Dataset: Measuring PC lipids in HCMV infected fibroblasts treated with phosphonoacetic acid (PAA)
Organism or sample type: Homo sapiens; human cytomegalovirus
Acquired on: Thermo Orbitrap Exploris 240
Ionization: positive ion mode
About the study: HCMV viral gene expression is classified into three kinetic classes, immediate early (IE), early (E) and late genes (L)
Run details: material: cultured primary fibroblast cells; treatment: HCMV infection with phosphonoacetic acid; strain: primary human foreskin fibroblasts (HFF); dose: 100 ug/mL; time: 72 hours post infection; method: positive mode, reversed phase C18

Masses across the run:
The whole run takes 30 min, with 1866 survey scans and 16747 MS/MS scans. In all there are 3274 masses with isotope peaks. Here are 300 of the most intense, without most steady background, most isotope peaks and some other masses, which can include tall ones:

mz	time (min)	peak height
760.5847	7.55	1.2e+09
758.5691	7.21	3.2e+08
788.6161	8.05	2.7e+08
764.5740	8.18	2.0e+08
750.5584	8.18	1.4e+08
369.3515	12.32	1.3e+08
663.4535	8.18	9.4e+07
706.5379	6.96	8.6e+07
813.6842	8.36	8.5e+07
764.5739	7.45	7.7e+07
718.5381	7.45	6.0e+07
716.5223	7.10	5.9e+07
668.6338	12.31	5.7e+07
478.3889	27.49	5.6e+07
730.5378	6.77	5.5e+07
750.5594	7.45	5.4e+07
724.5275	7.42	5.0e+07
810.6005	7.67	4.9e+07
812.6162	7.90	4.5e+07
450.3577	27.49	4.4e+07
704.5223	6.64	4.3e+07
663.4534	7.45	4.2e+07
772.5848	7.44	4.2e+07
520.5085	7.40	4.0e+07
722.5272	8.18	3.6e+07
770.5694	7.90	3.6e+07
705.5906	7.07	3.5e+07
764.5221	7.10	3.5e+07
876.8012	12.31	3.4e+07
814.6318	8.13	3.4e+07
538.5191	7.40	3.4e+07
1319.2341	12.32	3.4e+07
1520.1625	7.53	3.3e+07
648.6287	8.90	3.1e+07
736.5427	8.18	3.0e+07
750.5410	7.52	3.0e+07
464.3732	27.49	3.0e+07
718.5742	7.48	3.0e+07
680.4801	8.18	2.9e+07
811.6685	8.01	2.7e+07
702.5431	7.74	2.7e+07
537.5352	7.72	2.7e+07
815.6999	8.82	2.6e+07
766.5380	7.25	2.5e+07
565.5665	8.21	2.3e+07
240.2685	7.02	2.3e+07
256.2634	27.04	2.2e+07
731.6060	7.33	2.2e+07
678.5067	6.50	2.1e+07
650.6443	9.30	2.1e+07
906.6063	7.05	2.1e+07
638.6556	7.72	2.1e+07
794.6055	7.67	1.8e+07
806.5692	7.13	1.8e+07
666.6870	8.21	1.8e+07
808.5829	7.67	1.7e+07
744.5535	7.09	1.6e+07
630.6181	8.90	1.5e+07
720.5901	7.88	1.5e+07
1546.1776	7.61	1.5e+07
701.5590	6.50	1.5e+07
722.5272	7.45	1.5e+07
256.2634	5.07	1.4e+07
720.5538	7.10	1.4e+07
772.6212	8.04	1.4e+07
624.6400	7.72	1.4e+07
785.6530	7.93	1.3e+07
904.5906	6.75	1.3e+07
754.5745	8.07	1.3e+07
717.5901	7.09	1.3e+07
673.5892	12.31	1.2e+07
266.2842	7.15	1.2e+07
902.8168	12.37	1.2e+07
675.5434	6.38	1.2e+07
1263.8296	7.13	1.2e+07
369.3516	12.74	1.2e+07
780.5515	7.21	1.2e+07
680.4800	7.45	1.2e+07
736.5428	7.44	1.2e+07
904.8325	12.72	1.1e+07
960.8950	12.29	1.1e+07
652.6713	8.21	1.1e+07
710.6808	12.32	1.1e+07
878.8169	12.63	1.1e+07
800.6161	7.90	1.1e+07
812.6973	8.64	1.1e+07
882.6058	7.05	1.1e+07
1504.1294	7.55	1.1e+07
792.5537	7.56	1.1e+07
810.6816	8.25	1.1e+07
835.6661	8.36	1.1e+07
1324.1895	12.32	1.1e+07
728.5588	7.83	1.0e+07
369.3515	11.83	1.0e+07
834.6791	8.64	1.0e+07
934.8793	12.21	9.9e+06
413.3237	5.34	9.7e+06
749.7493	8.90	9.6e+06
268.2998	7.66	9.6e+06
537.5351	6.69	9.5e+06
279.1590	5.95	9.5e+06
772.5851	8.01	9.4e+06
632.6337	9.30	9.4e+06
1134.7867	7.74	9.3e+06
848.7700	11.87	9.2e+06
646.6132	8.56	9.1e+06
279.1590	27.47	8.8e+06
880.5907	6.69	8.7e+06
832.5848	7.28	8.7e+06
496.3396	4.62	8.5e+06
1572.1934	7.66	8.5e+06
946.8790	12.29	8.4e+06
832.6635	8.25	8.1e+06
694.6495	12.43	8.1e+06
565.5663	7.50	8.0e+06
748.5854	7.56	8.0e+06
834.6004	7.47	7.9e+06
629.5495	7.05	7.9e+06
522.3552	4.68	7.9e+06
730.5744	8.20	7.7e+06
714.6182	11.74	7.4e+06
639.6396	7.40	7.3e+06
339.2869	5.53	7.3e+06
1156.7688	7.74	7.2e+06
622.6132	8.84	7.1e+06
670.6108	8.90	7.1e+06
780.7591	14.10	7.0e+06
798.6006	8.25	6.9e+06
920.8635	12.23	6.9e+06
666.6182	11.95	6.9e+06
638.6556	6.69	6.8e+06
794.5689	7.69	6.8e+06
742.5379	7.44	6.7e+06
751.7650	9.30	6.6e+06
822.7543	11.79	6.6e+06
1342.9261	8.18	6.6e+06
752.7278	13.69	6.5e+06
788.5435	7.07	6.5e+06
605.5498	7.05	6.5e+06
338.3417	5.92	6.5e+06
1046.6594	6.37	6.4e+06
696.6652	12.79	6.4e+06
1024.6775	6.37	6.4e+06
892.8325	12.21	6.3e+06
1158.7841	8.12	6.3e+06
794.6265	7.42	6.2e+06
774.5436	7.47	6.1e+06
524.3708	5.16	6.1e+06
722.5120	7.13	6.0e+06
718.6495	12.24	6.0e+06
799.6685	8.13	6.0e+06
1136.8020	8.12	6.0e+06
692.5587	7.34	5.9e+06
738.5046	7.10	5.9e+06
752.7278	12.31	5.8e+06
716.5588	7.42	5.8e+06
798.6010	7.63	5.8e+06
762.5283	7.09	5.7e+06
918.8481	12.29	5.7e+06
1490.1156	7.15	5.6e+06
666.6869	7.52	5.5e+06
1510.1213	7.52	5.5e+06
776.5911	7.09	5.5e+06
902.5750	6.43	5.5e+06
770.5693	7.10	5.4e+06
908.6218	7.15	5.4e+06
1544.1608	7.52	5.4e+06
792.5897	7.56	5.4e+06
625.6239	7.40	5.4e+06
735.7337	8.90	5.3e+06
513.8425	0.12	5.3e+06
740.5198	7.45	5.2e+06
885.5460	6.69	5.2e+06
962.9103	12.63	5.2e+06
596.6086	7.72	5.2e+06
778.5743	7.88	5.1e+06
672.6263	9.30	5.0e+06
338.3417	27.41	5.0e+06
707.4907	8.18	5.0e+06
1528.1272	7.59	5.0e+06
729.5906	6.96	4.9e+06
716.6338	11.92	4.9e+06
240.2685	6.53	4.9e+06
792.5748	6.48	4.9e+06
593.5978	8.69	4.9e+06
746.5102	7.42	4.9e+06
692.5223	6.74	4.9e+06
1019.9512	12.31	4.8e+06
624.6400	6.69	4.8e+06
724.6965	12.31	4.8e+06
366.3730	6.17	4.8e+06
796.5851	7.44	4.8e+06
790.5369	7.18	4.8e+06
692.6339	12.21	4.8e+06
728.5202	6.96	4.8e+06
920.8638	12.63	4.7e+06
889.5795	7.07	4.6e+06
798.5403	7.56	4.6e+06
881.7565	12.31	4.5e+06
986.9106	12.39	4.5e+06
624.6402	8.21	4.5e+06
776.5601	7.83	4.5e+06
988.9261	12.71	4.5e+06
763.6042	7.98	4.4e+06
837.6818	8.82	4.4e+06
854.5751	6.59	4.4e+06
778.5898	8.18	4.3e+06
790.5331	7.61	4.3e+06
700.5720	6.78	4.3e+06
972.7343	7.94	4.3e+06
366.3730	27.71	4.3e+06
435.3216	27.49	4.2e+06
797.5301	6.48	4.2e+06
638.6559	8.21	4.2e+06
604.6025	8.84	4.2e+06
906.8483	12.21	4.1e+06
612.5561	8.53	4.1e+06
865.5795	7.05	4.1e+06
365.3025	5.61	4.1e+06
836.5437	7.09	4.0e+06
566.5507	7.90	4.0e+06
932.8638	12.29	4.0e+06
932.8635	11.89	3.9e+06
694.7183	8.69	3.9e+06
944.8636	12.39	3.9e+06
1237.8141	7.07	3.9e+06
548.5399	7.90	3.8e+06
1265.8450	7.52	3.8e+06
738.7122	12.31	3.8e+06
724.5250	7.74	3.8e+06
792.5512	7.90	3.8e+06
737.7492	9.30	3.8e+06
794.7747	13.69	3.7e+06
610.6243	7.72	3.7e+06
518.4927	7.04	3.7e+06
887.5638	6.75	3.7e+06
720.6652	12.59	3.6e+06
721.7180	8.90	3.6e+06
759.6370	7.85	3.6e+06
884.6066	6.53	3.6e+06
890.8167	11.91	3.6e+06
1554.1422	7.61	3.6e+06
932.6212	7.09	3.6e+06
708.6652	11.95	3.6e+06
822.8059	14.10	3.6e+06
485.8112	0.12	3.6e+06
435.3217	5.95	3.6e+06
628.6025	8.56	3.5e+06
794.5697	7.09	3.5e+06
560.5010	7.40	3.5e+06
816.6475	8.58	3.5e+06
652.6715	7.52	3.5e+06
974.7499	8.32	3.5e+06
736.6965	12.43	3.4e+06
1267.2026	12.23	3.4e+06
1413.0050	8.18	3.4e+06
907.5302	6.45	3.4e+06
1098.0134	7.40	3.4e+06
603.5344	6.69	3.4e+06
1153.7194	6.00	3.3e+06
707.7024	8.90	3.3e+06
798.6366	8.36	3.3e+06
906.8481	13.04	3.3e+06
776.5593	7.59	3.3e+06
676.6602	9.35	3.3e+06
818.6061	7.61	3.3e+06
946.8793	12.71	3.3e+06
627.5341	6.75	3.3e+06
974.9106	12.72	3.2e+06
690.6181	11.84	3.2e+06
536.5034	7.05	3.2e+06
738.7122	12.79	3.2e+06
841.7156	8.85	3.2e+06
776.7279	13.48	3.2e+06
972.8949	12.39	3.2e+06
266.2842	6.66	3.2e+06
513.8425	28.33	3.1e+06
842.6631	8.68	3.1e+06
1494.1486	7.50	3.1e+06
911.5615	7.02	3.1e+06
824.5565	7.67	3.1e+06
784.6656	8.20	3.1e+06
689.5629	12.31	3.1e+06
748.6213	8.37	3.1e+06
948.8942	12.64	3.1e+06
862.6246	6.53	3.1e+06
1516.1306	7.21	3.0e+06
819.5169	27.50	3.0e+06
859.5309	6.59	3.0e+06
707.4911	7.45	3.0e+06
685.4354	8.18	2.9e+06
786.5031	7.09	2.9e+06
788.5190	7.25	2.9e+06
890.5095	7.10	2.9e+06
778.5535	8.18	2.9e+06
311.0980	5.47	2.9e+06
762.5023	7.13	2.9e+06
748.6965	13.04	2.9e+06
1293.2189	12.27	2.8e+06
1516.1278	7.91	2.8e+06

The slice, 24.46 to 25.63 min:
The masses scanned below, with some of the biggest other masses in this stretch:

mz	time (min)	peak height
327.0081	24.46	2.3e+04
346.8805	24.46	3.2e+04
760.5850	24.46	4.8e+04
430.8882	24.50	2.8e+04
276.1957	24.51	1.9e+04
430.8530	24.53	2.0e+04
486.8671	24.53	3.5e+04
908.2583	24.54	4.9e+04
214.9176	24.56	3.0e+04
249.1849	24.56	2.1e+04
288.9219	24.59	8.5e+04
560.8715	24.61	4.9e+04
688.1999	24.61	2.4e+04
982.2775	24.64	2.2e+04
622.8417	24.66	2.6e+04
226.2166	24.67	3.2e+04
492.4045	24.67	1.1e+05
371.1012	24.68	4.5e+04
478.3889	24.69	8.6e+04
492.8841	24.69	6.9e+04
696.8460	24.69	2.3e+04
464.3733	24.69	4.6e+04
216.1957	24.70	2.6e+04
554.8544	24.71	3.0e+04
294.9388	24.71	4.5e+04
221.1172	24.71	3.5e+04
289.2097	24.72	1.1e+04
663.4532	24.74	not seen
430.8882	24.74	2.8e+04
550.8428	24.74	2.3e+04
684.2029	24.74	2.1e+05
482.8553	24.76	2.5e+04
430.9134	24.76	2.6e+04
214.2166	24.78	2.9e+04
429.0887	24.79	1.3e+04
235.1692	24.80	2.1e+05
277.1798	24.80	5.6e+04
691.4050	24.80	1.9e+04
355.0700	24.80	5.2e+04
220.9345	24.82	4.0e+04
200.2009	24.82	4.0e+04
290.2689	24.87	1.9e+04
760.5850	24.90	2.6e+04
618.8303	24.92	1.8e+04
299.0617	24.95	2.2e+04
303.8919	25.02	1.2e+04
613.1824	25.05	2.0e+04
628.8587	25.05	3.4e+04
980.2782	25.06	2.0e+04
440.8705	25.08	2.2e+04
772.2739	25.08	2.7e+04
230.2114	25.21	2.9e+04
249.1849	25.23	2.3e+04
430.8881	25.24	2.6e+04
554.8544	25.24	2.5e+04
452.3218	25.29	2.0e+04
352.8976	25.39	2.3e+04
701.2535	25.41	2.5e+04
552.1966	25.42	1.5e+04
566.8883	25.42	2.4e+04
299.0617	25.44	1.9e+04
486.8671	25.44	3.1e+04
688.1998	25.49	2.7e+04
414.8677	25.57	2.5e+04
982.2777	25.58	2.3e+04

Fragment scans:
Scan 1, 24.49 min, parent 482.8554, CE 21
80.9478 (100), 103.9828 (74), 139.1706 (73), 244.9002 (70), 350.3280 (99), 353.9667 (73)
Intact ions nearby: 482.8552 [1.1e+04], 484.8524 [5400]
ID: Reads as inorganic or metal-containing ion. Estimated probability 0.65.

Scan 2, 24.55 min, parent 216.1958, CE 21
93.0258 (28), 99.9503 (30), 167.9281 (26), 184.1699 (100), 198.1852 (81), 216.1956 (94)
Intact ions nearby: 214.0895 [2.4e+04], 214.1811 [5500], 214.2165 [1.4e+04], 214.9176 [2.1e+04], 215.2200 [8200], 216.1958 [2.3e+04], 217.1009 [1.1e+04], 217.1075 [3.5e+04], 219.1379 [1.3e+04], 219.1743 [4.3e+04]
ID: Likely formula C12H25NO2 ([M+H]+, ion C12H26NO2+). Estimated probability 0.78.
Peak assignments:
- m/z 216.1956 C12H26NO2+ (precursor)
- m/z 198.1852 C12H24NO+
- m/z 184.1699 C11H22NO+
Chance of each structure for C12H25NO2 [M+H]+:
- butoctamide, CCCCC(CC)CNC(=O)CC(C)O 0.11
- other 0.89

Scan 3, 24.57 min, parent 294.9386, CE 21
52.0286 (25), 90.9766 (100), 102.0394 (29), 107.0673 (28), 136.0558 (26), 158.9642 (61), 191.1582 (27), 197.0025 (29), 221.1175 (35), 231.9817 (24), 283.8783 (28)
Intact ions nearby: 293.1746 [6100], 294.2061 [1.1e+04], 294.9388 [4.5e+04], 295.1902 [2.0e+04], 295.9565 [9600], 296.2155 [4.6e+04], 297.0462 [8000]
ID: Reads as salt cluster ion. A better scan would help confirm this. Estimated probability 0.93.

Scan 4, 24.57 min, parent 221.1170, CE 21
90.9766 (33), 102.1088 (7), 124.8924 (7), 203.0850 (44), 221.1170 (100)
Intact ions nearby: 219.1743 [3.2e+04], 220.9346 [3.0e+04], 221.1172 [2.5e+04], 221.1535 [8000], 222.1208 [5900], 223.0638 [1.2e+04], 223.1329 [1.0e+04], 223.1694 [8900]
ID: Best ion formula, uncertain: C13H17O3+. Possibly formed in the source. The spectrum may be mixed.

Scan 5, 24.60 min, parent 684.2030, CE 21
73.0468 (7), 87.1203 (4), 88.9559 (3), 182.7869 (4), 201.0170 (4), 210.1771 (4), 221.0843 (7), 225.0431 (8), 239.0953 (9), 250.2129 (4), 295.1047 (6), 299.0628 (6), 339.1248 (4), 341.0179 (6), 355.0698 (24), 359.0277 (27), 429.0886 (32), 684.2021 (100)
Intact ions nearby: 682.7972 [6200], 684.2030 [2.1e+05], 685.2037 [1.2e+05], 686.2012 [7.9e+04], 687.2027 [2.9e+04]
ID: Reads as siloxane background ion. Estimated probability 0.95.

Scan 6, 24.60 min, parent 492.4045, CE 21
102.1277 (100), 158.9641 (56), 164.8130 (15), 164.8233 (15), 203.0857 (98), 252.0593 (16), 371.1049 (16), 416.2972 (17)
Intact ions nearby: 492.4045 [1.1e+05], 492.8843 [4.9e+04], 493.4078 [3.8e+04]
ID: Best ion formula, uncertain: C30H54NO4+. A better scan would help confirm this.

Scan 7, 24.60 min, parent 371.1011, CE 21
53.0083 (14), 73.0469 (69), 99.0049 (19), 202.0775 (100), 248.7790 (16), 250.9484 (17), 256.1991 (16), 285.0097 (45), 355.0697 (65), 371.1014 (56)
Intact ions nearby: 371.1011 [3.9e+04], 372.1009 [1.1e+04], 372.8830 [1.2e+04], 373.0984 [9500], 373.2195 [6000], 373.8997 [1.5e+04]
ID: Reads as siloxane background ion. A better scan would help confirm this. Estimated probability 0.93.

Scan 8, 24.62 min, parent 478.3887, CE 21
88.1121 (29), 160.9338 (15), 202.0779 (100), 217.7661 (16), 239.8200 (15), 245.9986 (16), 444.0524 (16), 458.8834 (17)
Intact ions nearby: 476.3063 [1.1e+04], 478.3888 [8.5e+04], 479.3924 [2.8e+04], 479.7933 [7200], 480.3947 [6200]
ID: Best ion formula, uncertain: C29H52NO4+. A better scan would help confirm this.

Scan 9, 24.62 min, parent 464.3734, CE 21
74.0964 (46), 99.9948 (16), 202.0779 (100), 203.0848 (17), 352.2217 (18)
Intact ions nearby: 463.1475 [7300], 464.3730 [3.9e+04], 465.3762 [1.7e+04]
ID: Best ion formula, uncertain: C28H50NO4+. A better scan would help confirm this.

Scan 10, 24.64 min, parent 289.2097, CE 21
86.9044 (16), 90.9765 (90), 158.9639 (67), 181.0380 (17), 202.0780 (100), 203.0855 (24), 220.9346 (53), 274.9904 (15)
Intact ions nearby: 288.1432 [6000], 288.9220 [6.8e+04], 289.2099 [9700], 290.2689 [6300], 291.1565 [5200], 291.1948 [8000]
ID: Reads as inorganic or metal-containing ion. A better scan would help confirm this. Estimated probability 0.78. The spectrum may be mixed.

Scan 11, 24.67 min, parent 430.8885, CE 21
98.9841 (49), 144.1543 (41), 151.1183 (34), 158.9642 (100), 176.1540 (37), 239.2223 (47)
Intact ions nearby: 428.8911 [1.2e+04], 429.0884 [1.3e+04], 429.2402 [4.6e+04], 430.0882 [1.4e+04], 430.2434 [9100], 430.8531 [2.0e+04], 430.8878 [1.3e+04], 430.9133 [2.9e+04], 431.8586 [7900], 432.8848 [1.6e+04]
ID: Reads as inorganic or metal-containing ion. A better scan would help confirm this. Estimated probability 0.78. The spectrum may be mixed.

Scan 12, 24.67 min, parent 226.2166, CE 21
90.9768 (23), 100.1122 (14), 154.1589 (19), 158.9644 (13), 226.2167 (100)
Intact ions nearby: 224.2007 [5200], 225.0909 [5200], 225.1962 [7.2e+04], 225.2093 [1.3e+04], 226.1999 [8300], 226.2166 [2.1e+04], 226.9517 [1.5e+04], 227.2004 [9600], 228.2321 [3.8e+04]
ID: Best ion formula, uncertain: C14H28NO+.

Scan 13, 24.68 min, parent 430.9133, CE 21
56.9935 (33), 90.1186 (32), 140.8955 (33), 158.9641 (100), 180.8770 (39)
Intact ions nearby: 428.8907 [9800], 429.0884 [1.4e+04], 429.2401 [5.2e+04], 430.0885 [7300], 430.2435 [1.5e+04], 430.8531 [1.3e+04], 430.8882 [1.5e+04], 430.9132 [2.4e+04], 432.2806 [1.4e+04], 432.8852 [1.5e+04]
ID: Reads as salt cluster ion. Estimated probability 0.65. The spectrum may be mixed.

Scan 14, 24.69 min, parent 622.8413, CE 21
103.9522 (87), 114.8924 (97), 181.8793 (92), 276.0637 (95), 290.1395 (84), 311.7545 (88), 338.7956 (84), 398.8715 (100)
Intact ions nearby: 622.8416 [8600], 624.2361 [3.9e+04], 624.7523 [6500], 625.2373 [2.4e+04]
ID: Reads as inorganic or metal-containing ion. Estimated probability 0.65.

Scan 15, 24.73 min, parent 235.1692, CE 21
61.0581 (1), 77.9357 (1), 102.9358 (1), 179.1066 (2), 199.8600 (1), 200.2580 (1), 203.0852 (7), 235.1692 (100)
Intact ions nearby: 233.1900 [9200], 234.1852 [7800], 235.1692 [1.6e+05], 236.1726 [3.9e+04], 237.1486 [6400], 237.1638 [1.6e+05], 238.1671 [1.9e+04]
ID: Best ion formula, uncertain: C15H23O2+. A better scan would help confirm this.

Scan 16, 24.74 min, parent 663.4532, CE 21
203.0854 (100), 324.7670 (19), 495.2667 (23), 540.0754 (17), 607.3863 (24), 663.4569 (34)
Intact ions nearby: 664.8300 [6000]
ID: Best ion formula, uncertain: C42H64O4P+. A better scan would help confirm this. Estimated probability 0.72.
Peak assignments:
- m/z 663.4569 C42H64O4P+ (precursor)
- m/z 495.2667 C30H40O4P+
- m/z 203.0854 C16H11+
Chance of each structure for C42H63O4P [M+H]+:
- Tris(2,4-di-tert-butylphenyl)phosphate, CC(C)(C)c1ccc(OP(=O)(Oc2ccc(C(C)(C)C)cc2C(C)(C)C)Oc2ccc(C(C)(C)C)cc2C(C)(C)C)c(C(C)(C)C)c1 0.31
- other 0.69

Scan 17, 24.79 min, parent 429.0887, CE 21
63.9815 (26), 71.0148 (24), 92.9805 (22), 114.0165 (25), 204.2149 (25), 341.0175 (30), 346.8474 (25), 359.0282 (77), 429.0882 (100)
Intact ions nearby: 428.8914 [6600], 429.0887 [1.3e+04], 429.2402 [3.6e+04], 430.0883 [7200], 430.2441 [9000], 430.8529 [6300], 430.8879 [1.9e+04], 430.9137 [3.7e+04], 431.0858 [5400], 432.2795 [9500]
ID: Reads as siloxane background ion. A better scan would help confirm this. Estimated probability 0.93. The spectrum may be mixed.

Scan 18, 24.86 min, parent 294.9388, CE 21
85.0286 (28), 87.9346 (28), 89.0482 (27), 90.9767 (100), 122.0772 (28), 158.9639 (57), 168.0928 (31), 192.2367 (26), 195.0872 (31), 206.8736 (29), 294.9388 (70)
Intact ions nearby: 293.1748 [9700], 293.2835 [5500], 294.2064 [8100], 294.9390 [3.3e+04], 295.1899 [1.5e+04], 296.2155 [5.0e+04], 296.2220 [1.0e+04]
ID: Reads as salt cluster ion. A better scan would help confirm this. Estimated probability 0.94.

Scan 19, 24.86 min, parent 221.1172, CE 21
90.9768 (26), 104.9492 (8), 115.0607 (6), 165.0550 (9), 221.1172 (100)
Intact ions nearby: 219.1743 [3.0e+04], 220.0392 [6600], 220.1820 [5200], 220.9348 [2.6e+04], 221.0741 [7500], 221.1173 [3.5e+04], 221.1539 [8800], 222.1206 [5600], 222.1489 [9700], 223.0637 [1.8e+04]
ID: The ion is C13H17O3+. Possibly formed in the source. The spectrum may be mixed.

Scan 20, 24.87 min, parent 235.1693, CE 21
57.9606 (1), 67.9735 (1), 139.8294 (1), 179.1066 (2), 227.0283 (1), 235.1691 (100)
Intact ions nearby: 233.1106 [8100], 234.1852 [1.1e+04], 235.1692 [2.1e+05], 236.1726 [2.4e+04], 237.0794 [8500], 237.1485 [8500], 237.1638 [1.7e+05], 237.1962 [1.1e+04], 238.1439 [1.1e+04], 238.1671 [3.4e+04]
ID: Best ion formula, uncertain: C15H23O2+.

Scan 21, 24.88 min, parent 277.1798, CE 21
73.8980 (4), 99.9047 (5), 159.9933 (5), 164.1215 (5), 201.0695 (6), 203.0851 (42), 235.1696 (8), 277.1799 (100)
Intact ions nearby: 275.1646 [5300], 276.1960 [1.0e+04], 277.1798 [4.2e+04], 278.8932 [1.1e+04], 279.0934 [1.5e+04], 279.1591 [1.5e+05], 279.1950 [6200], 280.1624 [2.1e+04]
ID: Best ion formula, uncertain: C17H25O3+. A better scan would help confirm this.

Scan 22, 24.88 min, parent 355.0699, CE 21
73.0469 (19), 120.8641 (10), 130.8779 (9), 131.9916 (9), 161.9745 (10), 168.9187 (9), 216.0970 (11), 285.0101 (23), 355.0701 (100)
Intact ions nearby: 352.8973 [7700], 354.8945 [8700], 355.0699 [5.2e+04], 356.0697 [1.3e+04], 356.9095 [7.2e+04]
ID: Reads as siloxane background ion. A better scan would help confirm this. Estimated probability 0.93.

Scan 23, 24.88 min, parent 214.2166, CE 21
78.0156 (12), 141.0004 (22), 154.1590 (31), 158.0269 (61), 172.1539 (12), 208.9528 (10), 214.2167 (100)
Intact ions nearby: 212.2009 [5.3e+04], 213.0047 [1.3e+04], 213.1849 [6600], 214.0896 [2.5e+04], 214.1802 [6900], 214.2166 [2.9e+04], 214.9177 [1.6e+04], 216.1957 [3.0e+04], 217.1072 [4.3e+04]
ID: Best ion formula, uncertain: C13H28NO+. The spectrum may be mixed.

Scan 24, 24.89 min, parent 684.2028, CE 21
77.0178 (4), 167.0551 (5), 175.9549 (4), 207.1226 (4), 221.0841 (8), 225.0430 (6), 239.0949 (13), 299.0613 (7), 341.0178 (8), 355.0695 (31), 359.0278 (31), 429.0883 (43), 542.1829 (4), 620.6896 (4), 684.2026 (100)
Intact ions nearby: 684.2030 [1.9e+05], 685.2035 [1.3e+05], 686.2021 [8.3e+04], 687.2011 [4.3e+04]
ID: Reads as siloxane background ion. Estimated probability 0.95.

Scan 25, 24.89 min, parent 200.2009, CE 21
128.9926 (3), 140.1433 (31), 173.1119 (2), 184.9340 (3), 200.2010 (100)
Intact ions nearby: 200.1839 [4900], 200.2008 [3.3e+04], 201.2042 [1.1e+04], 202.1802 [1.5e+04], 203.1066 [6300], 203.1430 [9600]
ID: Likely formula C12H25NO ([M+H]+, ion C12H26NO+). Estimated probability 0.78.
Peak assignments:
- m/z 200.2010 C12H26NO+ (precursor)
- m/z 140.1433 C9H18N+

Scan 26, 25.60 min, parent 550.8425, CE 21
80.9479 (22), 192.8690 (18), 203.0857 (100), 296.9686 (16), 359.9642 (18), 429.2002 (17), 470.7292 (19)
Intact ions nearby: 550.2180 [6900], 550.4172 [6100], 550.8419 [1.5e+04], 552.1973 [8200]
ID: Reads as inorganic or metal-containing ion. Estimated probability 0.65.

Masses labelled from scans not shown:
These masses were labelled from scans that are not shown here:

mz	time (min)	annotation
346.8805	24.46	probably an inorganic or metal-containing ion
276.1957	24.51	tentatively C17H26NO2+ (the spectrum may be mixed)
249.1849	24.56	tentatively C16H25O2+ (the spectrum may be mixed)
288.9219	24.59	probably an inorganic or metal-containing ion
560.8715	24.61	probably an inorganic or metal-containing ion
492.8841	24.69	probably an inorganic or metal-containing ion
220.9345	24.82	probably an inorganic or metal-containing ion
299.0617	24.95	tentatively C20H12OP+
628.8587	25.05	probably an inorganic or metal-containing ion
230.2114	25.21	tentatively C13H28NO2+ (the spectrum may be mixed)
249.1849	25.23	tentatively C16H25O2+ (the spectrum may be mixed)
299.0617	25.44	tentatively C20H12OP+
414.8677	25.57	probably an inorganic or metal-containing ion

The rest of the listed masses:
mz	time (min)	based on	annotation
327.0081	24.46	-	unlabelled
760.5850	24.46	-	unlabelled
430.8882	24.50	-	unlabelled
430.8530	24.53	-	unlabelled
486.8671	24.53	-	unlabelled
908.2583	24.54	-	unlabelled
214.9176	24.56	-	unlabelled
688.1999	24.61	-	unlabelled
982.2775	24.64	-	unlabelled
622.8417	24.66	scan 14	probably an inorganic or metal-containing ion
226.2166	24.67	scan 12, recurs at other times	tentatively C14H28NO+ (perhaps background, or a peak's tail)
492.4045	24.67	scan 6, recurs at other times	tentatively C30H54NO4+ (perhaps background, or a peak's tail)
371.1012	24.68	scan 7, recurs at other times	probably a siloxane background ion (perhaps background, or a peak's tail)
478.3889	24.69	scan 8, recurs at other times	tentatively C29H52NO4+ (perhaps background, or a peak's tail)
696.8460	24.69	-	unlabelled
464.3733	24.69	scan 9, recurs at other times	tentatively C28H50NO4+ (perhaps background, or a peak's tail)
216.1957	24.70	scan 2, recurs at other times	probably C12H25NO2 [M+H]+ (perhaps background, or a peak's tail)
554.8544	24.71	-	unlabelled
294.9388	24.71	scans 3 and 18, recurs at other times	probably a salt cluster ion (perhaps background, or a peak's tail)
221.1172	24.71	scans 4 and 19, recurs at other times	tentatively C13H17O3+ (the spectrum may be mixed) (perhaps background, or a peak's tail)
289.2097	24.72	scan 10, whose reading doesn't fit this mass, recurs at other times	unlabelled (perhaps background, or a peak's tail)
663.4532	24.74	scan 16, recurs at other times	tentatively C42H64O4P+ (not in the survey scan, so doubtful) (perhaps background, or a peak's tail)
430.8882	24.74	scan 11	probably an inorganic or metal-containing ion
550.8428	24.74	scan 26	probably an inorganic or metal-containing ion
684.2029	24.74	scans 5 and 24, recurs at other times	probably a siloxane background ion (perhaps background, or a peak's tail)
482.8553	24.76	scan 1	probably an inorganic or metal-containing ion
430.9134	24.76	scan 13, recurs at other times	probably a salt cluster ion (perhaps background, or a peak's tail)
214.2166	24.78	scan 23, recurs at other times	tentatively C13H28NO+ (the spectrum may be mixed) (perhaps background, or a peak's tail)
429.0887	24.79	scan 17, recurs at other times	probably a siloxane background ion (perhaps background, or a peak's tail)
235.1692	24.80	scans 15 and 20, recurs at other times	tentatively C15H23O2+ (perhaps background, or a peak's tail)
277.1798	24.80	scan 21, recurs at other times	tentatively C17H25O3+ (perhaps background, or a peak's tail)
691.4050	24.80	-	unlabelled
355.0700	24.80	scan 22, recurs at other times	probably a siloxane background ion (perhaps background, or a peak's tail)
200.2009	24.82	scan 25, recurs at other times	probably C12H25NO [M+H]+ (perhaps background, or a peak's tail)
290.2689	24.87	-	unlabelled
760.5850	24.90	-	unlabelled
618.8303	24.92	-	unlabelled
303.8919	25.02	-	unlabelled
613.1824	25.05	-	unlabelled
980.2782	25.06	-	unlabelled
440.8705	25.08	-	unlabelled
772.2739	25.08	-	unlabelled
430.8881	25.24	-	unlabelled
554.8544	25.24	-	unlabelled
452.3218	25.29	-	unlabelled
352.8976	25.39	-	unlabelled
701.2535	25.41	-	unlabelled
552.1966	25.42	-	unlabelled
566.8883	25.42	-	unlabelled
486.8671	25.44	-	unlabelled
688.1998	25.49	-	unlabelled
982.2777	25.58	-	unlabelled